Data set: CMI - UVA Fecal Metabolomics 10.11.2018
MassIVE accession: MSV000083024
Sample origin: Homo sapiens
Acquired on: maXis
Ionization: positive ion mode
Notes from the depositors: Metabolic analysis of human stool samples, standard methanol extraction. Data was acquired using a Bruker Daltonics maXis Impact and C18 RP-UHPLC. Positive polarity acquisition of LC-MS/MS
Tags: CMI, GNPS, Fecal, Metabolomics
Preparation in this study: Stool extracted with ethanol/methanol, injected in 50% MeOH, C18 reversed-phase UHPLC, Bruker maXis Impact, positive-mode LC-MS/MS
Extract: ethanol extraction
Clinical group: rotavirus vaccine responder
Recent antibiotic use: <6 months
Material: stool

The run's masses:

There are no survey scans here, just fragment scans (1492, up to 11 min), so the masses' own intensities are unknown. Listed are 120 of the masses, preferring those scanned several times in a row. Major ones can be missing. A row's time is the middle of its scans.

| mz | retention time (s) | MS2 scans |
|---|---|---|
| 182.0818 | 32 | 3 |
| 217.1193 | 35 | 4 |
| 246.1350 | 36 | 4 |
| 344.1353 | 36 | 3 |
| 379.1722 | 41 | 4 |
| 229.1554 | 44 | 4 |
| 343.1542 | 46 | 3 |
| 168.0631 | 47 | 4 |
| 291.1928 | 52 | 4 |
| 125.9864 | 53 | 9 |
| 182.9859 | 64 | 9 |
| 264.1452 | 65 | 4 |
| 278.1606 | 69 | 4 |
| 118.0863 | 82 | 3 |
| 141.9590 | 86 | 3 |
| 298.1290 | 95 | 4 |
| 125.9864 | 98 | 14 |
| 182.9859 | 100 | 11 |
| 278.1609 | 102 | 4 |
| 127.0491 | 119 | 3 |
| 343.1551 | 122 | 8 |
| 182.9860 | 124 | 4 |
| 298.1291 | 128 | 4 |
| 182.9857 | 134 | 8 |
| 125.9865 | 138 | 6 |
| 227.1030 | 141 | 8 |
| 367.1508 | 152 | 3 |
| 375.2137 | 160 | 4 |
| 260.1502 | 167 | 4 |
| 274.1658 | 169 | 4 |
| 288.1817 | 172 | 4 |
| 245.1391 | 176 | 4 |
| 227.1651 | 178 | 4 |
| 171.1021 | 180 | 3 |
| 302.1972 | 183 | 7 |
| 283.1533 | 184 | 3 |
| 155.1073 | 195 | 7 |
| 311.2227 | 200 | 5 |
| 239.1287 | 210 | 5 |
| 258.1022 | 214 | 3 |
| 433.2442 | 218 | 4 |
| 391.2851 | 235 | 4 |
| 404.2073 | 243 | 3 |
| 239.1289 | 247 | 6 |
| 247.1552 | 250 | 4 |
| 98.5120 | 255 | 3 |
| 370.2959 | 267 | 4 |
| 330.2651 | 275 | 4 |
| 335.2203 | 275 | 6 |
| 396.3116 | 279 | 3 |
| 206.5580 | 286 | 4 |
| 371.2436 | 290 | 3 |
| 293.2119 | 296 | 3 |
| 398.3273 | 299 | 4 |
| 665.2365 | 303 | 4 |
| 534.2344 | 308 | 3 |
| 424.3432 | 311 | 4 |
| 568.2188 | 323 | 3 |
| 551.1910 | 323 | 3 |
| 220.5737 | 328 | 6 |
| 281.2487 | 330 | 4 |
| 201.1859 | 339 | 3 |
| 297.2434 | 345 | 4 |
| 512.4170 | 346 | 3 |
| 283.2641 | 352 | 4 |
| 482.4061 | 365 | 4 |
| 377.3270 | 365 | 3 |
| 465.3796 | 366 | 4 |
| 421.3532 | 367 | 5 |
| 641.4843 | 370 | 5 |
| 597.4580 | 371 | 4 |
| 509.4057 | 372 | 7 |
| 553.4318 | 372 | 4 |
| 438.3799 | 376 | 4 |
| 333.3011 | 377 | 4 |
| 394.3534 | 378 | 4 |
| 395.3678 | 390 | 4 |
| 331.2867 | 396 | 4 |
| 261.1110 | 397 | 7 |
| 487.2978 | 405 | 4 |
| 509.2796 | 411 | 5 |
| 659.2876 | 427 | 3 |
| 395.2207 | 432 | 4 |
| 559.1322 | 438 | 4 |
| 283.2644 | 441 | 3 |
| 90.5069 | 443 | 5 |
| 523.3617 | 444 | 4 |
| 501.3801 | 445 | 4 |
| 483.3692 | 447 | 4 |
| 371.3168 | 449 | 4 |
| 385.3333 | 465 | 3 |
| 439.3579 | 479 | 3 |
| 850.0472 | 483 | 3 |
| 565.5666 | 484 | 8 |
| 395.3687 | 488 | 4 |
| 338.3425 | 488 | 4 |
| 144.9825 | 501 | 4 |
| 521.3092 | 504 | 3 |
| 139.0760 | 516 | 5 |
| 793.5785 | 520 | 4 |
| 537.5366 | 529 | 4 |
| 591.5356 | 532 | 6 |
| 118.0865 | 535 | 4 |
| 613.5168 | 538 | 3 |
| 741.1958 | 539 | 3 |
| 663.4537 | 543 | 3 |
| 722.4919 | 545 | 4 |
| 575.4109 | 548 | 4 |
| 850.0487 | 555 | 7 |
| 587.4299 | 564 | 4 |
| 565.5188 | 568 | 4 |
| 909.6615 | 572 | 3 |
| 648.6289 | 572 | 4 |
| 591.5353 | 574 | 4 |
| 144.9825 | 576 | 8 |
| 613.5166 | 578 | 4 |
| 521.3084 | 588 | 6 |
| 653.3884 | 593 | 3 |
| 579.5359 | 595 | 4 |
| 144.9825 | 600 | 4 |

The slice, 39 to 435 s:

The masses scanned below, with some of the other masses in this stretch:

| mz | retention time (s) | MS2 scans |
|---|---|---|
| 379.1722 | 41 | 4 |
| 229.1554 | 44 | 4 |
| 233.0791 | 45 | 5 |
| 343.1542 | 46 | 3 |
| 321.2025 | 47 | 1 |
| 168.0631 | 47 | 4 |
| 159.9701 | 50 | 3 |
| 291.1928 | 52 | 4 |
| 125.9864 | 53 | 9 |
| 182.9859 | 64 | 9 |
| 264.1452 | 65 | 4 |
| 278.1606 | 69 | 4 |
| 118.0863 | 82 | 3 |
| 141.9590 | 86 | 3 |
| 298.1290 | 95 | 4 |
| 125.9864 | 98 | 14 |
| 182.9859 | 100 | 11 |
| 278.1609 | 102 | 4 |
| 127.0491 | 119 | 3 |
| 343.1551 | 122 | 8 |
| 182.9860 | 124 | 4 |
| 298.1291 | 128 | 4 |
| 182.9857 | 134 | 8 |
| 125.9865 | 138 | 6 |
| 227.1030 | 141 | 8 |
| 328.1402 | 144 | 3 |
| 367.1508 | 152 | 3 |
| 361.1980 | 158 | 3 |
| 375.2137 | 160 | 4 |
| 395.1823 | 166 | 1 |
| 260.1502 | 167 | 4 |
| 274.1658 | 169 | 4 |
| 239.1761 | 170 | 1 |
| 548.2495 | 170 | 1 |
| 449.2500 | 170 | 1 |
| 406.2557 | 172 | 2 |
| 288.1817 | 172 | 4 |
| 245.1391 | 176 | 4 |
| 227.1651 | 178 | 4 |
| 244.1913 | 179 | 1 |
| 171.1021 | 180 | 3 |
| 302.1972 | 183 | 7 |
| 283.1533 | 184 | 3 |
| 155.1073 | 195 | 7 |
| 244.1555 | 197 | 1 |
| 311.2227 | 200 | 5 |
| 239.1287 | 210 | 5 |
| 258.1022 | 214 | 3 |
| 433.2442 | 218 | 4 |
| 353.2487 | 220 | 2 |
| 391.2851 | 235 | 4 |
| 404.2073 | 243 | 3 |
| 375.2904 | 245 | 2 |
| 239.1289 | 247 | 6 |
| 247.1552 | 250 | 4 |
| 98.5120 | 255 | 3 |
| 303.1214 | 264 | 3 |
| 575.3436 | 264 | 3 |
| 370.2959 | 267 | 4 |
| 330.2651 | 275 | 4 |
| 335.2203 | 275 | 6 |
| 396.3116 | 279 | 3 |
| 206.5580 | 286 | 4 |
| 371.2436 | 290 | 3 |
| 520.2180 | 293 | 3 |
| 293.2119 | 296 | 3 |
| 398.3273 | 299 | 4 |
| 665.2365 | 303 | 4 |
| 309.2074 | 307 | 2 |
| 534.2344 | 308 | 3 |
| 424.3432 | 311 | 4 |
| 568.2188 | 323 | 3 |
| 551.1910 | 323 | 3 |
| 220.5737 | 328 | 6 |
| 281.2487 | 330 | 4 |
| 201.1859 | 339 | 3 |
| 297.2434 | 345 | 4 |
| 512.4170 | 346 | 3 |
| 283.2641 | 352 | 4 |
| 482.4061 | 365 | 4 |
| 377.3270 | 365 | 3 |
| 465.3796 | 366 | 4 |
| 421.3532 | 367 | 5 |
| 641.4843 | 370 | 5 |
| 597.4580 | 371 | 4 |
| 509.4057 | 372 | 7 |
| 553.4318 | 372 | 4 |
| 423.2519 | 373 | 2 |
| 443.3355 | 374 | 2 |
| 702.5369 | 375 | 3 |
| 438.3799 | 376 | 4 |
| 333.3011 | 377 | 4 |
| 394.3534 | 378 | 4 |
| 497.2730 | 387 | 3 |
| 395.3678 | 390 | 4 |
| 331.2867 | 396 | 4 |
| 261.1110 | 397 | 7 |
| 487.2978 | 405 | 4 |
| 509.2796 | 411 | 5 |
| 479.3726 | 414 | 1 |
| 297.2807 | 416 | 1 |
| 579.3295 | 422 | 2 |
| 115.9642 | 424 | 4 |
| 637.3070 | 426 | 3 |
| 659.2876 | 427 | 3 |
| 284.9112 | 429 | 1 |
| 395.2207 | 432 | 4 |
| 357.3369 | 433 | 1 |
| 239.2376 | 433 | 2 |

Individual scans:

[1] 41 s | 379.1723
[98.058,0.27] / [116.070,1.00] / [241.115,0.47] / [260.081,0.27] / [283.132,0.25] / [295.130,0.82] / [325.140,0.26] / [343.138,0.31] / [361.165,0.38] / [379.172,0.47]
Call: Tentative composition C15H27N2O9+. A better scan would help confirm this.

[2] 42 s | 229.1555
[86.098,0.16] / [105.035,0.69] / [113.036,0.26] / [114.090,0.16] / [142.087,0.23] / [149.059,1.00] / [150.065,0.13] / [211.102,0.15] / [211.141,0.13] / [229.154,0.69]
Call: Low-mass fragments fit 142.087 C7H12NO2+. Formula: undetermined. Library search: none.

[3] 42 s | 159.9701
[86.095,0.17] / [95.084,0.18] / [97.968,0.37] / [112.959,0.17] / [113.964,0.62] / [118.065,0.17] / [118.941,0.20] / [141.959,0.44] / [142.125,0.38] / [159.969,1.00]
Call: Likely inorganic or metal-containing ion. (p = 0.65)

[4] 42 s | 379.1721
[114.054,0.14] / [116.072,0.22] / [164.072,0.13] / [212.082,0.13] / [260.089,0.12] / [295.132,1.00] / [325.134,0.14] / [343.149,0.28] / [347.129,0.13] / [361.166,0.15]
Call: Tentative composition C15H27N2O9+. A better scan would help confirm this.

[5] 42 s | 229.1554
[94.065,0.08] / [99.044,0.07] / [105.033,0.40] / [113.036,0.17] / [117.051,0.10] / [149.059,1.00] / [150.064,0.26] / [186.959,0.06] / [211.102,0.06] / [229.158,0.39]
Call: Tentative composition C11H21N2O3+. A better scan would help confirm this. Some main peaks are unassigned, so the spectrum may be mixed.

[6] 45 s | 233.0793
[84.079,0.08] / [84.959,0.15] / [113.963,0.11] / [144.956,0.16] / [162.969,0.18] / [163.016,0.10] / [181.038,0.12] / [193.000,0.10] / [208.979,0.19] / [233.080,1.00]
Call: Formula: undetermined. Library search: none.

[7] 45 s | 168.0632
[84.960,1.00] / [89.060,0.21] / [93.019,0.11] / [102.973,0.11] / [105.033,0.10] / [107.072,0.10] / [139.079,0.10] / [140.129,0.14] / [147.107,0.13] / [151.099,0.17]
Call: Ion formula C6H11NNaO3+; adduct and structure open. This ion alone may not settle the call. Some main peaks are unassigned, so the spectrum may be mixed.

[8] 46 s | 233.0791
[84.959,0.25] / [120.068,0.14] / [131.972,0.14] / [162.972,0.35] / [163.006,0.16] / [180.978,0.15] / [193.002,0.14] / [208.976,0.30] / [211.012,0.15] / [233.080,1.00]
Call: Tentative composition C11H14NaO4+. This ion alone may not settle the call. Some main peaks are unassigned, so the spectrum may be mixed.

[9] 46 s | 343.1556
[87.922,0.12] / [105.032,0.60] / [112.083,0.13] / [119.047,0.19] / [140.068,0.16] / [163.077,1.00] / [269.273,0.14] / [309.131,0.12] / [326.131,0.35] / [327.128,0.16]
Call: Tentative composition C20H23O5+.

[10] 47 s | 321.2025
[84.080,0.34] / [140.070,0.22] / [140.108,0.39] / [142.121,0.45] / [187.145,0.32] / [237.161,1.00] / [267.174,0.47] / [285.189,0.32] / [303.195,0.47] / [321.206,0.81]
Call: Low-mass fragments fit 84.080 C5H10N+. Often a marker: 84.080 (lysine or pipecolate immonium); isomers are possible. Formula: undetermined. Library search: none.

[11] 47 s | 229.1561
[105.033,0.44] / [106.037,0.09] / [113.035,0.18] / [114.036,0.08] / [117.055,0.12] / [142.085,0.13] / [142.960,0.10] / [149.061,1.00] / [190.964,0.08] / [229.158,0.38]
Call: Tentative composition C11H21N2O3+. A better scan would help confirm this.

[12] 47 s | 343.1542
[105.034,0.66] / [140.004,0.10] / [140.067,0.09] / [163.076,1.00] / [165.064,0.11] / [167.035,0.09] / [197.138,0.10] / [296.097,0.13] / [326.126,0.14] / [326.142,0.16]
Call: Likely Di(propylene glycol) dibenzoate, CC(COCC(C)OC(=O)c1ccccc1)OC(=O)c1ccccc1 or a close isomer (C20H22O5, [M+H]+). (p = 0.75).
Peak formulas, by exact mass: 105.034 C7H5O+; 163.076 C10H11O2+; 167.035 C8H7O4+
Ranked candidates for C20H22O5 [M+H]+: 0.43 Di(propylene glycol) dibenzoate, CC(COCC(C)OC(=O)c1ccccc1)OC(=O)c1ccccc1; 0.21 2-(2-benzoyloxypropoxy)propyl benzoate, CC(COC(=O)c1ccccc1)OCC(C)OC(=O)c1ccccc1; 0.10 3-(3-benzoyloxypropoxy)propyl benzoate, O=C(OCCCOCCCOC(=O)c1ccccc1)c1ccccc1; 0.26 not listed

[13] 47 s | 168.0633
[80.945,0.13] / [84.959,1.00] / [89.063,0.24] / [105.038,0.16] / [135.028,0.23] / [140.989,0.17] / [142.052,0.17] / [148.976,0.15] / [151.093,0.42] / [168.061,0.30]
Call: Ion formula C6H11NNaO3+; adduct and structure open. This ion alone may not settle the call. Some main peaks are unassigned, so the spectrum may be mixed.

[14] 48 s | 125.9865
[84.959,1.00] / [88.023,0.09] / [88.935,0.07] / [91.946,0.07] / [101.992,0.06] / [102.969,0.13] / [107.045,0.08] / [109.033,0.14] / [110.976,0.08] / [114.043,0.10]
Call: Likely inorganic or metal-containing ion. (p = 0.80)

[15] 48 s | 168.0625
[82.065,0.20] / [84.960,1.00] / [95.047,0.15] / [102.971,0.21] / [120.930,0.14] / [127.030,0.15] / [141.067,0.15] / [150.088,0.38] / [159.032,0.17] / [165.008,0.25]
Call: Low-mass fragments fit 82.065 C5H8N+. Formula: undetermined. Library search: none.

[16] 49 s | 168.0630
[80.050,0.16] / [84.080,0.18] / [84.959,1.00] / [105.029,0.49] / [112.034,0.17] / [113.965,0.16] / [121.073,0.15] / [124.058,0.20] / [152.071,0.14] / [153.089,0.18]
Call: Tentative composition C6H11NNaO3+. This ion alone may not settle the call. Some main peaks are unassigned, so the spectrum may be mixed.

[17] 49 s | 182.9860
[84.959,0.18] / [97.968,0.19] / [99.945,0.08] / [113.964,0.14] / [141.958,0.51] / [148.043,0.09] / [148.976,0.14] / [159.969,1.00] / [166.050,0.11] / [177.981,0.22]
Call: Likely inorganic or metal-containing ion. (p = 0.65)

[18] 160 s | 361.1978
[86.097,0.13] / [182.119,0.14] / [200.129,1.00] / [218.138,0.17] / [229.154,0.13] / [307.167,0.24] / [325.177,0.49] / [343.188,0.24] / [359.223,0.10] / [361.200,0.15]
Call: Likely formula C16H28N2O7 ([M+H]+, ion C16H29N2O7+). (p = 0.75).
Peak formulas, by exact mass: 86.097 C5H12N+; 182.119 C10H16NO2+; 200.129 C10H18NO3+; 218.138 C10H20NO4+; 229.154 C11H21N2O3+; 307.167 C16H23N2O4+ (loss of 3 H2O); 325.177 C16H25N2O5+ (loss of 2 H2O); 343.188 C16H27N2O6+ (loss of H2O); 361.200 precursor

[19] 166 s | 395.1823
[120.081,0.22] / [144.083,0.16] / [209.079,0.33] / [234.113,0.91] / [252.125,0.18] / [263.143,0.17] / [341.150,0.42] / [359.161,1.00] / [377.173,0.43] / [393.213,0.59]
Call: Likely formula C19H26N2O7 ([M+H]+, ion C19H27N2O7+). (p = 0.91). Likely class: Carboxylic acids and derivatives.
Peak formulas, by exact mass: 120.081 C8H10N+; 234.113 C13H16NO3+; 252.125 C16H16N2O+•; 341.150 C19H21N2O4+ (loss of 3 H2O); 359.161 C19H23N2O5+ (loss of 2 H2O)

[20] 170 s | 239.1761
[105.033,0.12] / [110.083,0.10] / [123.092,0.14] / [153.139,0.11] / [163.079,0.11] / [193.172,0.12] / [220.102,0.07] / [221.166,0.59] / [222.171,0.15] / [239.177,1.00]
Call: Ion formula C13H23N2O2+; adduct and structure open. (p = 0.93).
Peak formulas, by exact mass: 105.033 C7H5O+; 123.092 C7H11N2+; 153.139 C9H17N2+ (loss of C4H6O2); 221.166 C13H21N2O+ (loss of H2O); 239.177 precursor

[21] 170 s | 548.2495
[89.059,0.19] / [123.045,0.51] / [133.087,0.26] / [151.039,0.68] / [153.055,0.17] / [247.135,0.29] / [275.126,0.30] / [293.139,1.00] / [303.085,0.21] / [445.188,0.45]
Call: Likely formula C28H34O10 ([M+NH4]+, ion C28H38NO10+). (p = 0.89).
Peak formulas, by exact mass: 89.059 C4H9O2+; 133.087 C6H13O3+; 151.039 C8H7O3+; 153.055 C8H9O3+; 293.139 C16H21O5+; 445.188 C24H29O8+

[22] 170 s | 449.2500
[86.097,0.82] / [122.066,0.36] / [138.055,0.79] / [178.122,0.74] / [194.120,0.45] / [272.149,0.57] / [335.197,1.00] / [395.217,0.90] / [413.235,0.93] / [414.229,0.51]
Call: Losses from the precursor: 3 H2O to 395.217. Low-mass fragments fit 138.055 C7H8NO2+, 86.097 C5H12N+. Often a marker: 86.097 (leucine or isoleucine immonium); isomers are possible. Formula: undetermined. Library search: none.

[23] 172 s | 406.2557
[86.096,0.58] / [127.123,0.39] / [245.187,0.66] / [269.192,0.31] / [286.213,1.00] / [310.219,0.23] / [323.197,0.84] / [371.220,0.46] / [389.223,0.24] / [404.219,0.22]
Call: Tentative composition C18H36N3O7+. (p = 0.53).
Peak formulas, by exact mass: 86.096 C5H12N+; 127.123 C7H15N2+; 245.187 C12H25N2O3+; 286.213 C14H28N3O3+; 323.197 C17H27N2O4+; 371.220 C18H31N2O6+ (loss of H2O + NH3)

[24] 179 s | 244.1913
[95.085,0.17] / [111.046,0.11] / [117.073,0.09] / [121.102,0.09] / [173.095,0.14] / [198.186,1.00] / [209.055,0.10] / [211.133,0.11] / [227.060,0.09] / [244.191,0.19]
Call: Ion formula C13H26NO3+; adduct and structure open. (p = 0.99).
Peak formulas, by exact mass: 95.085 C7H11+; 121.102 C9H13+; 198.186 C12H24NO+ (loss of CH2O2); 244.191 precursor

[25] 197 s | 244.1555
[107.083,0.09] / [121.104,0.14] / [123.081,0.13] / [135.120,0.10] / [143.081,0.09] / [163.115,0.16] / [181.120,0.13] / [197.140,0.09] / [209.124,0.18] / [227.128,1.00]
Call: Ion formula C12H22NO4+; adduct and structure open. (p = 0.90).
Peak formulas, by exact mass: 123.081 C8H11O+; 227.128 C12H19O4+ (loss of NH3)

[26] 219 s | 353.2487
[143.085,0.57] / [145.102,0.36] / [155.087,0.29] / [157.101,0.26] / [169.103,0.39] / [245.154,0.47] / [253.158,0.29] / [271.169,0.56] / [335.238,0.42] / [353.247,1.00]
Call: Ion formula C24H33O2+; adduct and structure open. (p = 1.00). Likely class: Steroids and steroid derivatives.
Peak formulas, by exact mass: 143.085 C11H11+; 145.102 C11H13+; 157.101 C12H13+; 245.154 C16H21O2+; 253.158 C18H21O+; 271.169 C18H23O2+ (loss of C6H10); 335.238 C24H31O+ (loss of H2O); 353.247 precursor

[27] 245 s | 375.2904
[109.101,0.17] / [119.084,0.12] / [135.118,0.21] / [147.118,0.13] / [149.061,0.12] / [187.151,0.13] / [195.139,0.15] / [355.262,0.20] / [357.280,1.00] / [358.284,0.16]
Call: Ion formula C24H39O3+; adduct and structure open. (p = 1.00).
Peak formulas, by exact mass: 109.101 C8H13+; 147.118 C11H15+; 195.139 C12H19O2+; 357.280 C24H37O2+ (loss of H2O)

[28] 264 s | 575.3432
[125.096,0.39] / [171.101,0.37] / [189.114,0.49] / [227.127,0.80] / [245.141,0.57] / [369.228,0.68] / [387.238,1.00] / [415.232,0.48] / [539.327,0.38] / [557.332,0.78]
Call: Likely formula C29H50O11 ([M+H]+, ion C29H51O11+). (p = 0.92).
Peak formulas, by exact mass: 125.096 C8H13O+; 227.127 C12H19O4+; 369.228 C20H33O6+; 387.238 C20H35O7+; 415.232 C21H35O8+; 557.332 C29H49O10+ (loss of H2O)

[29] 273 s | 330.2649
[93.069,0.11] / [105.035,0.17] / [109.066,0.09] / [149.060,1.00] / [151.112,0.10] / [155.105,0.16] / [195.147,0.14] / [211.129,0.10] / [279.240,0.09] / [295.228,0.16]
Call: Ion formula C18H36NO4+; adduct and structure open. (p = 0.97).
Peak formulas, by exact mass: 109.066 C7H9O+; 149.060 C9H9O2+; 151.112 C10H15O+; 295.228 C18H31O3+ (loss of H2O + NH3)

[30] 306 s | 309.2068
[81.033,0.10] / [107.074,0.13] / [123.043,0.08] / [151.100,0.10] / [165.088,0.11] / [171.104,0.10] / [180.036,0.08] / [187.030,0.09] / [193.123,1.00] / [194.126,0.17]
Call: Ion formula C18H29O4+; adduct and structure open. (p = 0.94).
Peak formulas, by exact mass: 81.033 C5H5O+; 123.043 C7H7O2+; 193.123 C12H17O2+

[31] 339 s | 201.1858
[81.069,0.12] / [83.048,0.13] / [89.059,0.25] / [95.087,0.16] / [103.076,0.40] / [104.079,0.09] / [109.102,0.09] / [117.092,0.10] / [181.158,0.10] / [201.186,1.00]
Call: Ion formula C12H25O2+; adduct and structure open. (p = 0.95).
Peak formulas, by exact mass: 81.069 C6H9+; 95.087 C7H11+; 103.076 C5H11O2+ (loss of C7H14); 109.102 C8H13+; 201.186 precursor
Ranked candidates for C12H24O2 [M+H]+: 0.12 Methyl undecanoate, CCCCCCCCCCC(=O)OC; 0.05 Dodecanoic acid, CCCCCCCCCCCC(=O)O; 0.83 not listed

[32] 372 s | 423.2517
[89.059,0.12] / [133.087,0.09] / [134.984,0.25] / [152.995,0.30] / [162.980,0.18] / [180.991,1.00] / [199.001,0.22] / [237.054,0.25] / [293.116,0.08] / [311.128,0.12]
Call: Likely dibutyl 2-dibutoxyphosphorylbutanedioate, CCCCOC(=O)CC(C(=O)OCCCC)P(=O)(OCCCC)OCCCC (C20H39O7P, [M+H]+). (p = 0.76).
Peak formulas, by exact mass: 89.059 C4H9O2+; 133.087 C6H13O3+; 134.984 C3H4O4P+; 152.995 C3H6O5P+; 162.980 C4H4O5P+; 180.991 C4H6O6P+; 199.001 C4H8O7P+; 293.116 C12H22O6P+
Ranked candidates for C20H39O7P [M+H]+: 0.76 dibutyl 2-dibutoxyphosphorylbutanedioate, CCCCOC(=O)CC(C(=O)OCCCC)P(=O)(OCCCC)OCCCC; 0.24 not listed

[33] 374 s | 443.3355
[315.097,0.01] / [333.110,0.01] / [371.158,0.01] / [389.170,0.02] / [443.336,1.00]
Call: Ion formula C23H48NaO6+; adduct and structure open. This ion alone may not settle the call.

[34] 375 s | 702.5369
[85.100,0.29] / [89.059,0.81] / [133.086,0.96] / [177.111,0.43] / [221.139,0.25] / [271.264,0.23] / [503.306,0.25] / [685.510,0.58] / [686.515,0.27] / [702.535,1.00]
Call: Tentatively CCCCCCCCCCCCCOCCOCCOCCOCCOCCOCCOCCOCCOCCOCCOCCO or a related isomer (C35H72O12, [M+NH4]+). (p = 0.52).
Peak formulas, by exact mass: 85.100 C6H13+; 89.059 C4H9O2+; 133.086 C6H13O3+; 221.139 C10H21O5+; 271.264 C17H35O2+; 503.306 C22H47O12+; 685.510 C35H73O12+ (loss of NH3); 702.535 precursor
Ranked candidates for C35H72O12 [M+NH4]+: 0.41 CCCCCCCCCCCCCOCCOCCOCCOCCOCCOCCOCCOCCOCCOCCOCCO; 0.07 CC(C)CCCCCCCCCCOCCOCCOCCOCCOCCOCCOCCOCCOCCOCCOCCO; 0.52 not listed

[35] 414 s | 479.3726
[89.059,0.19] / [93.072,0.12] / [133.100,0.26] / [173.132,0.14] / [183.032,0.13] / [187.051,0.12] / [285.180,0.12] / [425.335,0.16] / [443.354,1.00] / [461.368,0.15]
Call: Ion formula C29H51O5+; adduct and structure open. A better scan would help confirm this.

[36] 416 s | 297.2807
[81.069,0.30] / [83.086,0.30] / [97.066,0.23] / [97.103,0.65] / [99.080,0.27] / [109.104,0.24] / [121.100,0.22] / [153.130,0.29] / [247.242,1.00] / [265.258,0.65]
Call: Tentative composition C19H37O2+.

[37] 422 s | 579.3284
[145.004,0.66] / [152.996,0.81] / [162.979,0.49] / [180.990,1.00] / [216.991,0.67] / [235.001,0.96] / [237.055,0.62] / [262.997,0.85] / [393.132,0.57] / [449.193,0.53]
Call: Tentative composition C28H52O10P+. (p = 0.56).
Peak formulas, by exact mass: 145.004 C5H6O3P+; 152.996 C3H6O5P+; 162.979 C4H4O5P+; 180.990 C4H6O6P+; 235.001 C7H8O7P+; 237.055 C15H9O3+; 393.132 C16H26O9P+; 449.193 C20H34O9P+

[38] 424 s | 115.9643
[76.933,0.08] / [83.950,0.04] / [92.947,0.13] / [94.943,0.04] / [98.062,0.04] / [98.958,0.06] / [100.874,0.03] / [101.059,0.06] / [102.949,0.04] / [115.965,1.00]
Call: Likely inorganic or metal-containing ion. (p = 0.65)

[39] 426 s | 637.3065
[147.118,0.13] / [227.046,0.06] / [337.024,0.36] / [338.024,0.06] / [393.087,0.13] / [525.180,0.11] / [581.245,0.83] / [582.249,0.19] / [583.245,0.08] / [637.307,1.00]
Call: Tentative composition C33H51O8P2+. (p = 0.70).
Peak formulas, by exact mass: 147.118 C11H15+; 227.046 C10H12O4P+; 337.024 C11H15O8P2+; 393.087 C15H23O8P2+; 525.180 C25H35O8P2+; 581.245 C29H43O8P2+ (loss of C4H8); 637.307 precursor
Ranked candidates for C33H50O8P2 [M+H]+: 0.48 CC(C)(C)c1ccc(OP2(=O)OCC3(CO2)COP(=O)(Oc2ccc(C(C)(C)C)cc2C(C)(C)C)OC3)c(C(C)(C)C)c1; 0.52 not listed

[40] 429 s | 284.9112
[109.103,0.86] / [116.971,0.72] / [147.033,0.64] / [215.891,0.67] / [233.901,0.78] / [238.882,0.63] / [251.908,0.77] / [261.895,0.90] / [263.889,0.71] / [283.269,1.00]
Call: Likely inorganic or metal-containing ion. (p = 0.65)

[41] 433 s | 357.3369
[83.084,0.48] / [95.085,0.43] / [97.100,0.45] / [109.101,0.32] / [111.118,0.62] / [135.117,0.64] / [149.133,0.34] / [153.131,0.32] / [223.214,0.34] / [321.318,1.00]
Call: Ion formula C22H45O3+; adduct and structure open. A better scan would help confirm this.

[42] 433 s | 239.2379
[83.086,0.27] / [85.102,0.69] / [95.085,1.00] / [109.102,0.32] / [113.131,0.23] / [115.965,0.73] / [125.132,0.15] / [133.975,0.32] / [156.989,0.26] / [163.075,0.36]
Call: Tentative composition C16H31O+.

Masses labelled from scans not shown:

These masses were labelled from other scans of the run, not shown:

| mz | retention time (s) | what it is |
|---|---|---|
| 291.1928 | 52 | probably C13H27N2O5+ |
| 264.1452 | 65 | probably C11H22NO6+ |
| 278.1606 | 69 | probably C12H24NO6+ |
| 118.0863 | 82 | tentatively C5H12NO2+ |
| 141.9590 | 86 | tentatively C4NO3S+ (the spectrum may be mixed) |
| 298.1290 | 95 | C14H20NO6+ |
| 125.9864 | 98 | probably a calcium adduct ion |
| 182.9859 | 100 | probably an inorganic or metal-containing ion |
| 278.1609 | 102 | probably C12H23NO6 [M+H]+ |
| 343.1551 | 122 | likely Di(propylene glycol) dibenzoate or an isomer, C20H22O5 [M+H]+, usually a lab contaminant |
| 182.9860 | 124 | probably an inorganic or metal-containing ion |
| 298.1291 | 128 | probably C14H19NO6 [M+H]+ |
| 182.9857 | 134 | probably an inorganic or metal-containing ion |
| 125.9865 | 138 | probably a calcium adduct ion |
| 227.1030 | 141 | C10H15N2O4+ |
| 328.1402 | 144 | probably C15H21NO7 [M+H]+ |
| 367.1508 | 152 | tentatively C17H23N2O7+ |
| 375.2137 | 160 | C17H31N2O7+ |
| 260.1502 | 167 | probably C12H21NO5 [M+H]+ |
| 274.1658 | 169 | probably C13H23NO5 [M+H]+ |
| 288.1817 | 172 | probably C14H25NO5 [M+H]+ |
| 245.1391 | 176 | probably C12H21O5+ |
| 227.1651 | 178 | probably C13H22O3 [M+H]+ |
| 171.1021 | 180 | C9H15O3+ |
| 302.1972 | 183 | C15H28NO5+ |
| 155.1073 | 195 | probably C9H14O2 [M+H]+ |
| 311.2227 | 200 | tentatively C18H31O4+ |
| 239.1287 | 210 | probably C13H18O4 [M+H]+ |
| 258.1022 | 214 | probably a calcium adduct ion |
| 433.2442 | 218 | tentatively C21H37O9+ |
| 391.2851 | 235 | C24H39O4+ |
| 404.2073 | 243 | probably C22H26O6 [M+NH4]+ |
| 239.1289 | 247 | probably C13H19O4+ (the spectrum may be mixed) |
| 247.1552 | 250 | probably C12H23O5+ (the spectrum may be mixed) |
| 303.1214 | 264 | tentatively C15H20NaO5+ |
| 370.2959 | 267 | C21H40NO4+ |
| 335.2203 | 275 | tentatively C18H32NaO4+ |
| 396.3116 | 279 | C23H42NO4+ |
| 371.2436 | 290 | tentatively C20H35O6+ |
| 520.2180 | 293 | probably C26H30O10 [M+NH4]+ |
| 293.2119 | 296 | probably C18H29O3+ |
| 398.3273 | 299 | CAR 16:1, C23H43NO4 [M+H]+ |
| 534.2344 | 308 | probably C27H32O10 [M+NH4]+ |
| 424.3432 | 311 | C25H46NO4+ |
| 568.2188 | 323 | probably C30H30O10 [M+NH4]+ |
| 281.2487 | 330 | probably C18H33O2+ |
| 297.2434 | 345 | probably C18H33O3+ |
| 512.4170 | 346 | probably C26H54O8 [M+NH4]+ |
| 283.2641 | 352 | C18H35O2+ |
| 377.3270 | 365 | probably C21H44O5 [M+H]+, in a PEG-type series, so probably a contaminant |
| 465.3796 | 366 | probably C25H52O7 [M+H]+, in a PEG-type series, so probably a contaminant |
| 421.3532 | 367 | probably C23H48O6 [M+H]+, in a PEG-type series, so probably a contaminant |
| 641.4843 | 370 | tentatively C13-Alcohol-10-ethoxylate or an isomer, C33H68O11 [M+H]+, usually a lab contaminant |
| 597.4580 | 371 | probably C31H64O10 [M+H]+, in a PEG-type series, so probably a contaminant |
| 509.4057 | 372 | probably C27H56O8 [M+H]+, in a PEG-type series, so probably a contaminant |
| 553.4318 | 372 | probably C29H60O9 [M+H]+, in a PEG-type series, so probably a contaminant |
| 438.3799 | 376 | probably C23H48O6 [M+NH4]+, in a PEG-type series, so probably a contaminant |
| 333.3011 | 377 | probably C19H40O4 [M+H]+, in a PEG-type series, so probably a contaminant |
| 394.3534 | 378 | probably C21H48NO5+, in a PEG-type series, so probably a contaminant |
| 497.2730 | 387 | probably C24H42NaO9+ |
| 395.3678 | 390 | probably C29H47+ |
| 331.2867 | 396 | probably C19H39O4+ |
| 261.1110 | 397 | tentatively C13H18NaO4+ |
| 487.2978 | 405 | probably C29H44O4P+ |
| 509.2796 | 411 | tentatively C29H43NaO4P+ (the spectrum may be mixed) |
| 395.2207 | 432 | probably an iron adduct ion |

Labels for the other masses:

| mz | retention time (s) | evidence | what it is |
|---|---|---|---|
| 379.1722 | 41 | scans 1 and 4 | tentatively C15H27N2O9+ |
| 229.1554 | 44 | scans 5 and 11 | tentatively C11H21N2O3+ (the spectrum may be mixed) |
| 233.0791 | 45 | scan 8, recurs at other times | tentatively C11H14NaO4+ (the spectrum may be mixed) (perhaps background, or a peak's tail) |
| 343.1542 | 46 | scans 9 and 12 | likely Di(propylene glycol) dibenzoate or an isomer, C20H22O5 [M+H]+, usually a lab contaminant |
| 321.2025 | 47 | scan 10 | unassigned |
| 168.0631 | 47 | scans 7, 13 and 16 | probably C6H11NNaO3+ (the spectrum may be mixed) |
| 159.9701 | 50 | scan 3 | probably an inorganic or metal-containing ion |
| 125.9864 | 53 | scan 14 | probably an inorganic or metal-containing ion |
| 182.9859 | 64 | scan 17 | probably an inorganic or metal-containing ion |
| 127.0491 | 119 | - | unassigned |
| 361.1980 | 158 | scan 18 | probably C16H28N2O7 [M+H]+ |
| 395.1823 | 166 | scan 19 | probably C19H26N2O7 [M+H]+ |
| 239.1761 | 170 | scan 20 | C13H23N2O2+ |
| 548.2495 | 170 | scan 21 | probably C28H34O10 [M+NH4]+ |
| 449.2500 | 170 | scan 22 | unassigned |
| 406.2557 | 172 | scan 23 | tentatively C18H36N3O7+ |
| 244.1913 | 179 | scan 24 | C13H26NO3+ |
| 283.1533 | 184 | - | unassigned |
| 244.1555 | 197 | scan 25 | C12H22NO4+ |
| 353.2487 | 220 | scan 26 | C24H33O2+ |
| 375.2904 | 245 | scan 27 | C24H39O3+ |
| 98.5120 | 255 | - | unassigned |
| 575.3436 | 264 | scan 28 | probably C29H50O11 [M+H]+ |
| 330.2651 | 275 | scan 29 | C18H36NO4+ |
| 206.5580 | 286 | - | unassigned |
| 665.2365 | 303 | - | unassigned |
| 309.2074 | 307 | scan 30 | C18H29O4+ |
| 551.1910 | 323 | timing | probably [M+H]+ of the molecule that gives 568.2188 (C30H30O10) |
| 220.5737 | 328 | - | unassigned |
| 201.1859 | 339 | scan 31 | C12H25O2+ |
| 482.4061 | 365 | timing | probably [M+NH4]+ of the molecule that gives 465.3796 (C25H52O7), in a PEG-type series, so probably a contaminant |
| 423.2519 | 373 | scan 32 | likely dibutyl 2-dibutoxyphosphorylbutanedioate, C20H39O7P [M+H]+, usually a lab contaminant |
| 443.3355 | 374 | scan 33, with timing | probably [M+Na]+ of the molecule that gives 438.3799 (C23H48O6), in a PEG-type series, so probably a contaminant |
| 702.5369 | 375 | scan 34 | tentatively CCCCCCCCCCCCCOCCOCCOCCOCCOCCOCCOCCOCCOCCOCCOCCO or an isomer, C35H72O12 [M+NH4]+, usually a lab contaminant |
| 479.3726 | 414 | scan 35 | probably C29H51O5+ |
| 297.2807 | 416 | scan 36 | tentatively C19H37O2+ |
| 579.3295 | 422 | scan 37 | tentatively C28H52O10P+ |
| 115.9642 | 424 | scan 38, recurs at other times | probably an inorganic or metal-containing ion (perhaps background, or a peak's tail) |
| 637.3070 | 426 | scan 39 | tentatively C33H51O8P2+ |
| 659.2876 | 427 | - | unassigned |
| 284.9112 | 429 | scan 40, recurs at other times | probably an inorganic or metal-containing ion (perhaps background, or a peak's tail) |
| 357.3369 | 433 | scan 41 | probably C22H45O3+ |
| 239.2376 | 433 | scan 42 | tentatively C16H31O+ |

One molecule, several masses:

- At 323 s, 2 masses probably come from one molecule, C30H30O10: 568.2188 [M+NH4]+ and 551.1910 [M+H]+.
- At 366 s, 2 masses probably come from one molecule, C25H52O7, in a PEG-type series, so probably a contaminant: 465.3796 [M+H]+ and 482.4061 [M+NH4]+.
- At 376 s, 2 masses probably come from one molecule, C23H48O6, in a PEG-type series, so probably a contaminant: 438.3799 [M+NH4]+ and 443.3355 [M+Na]+.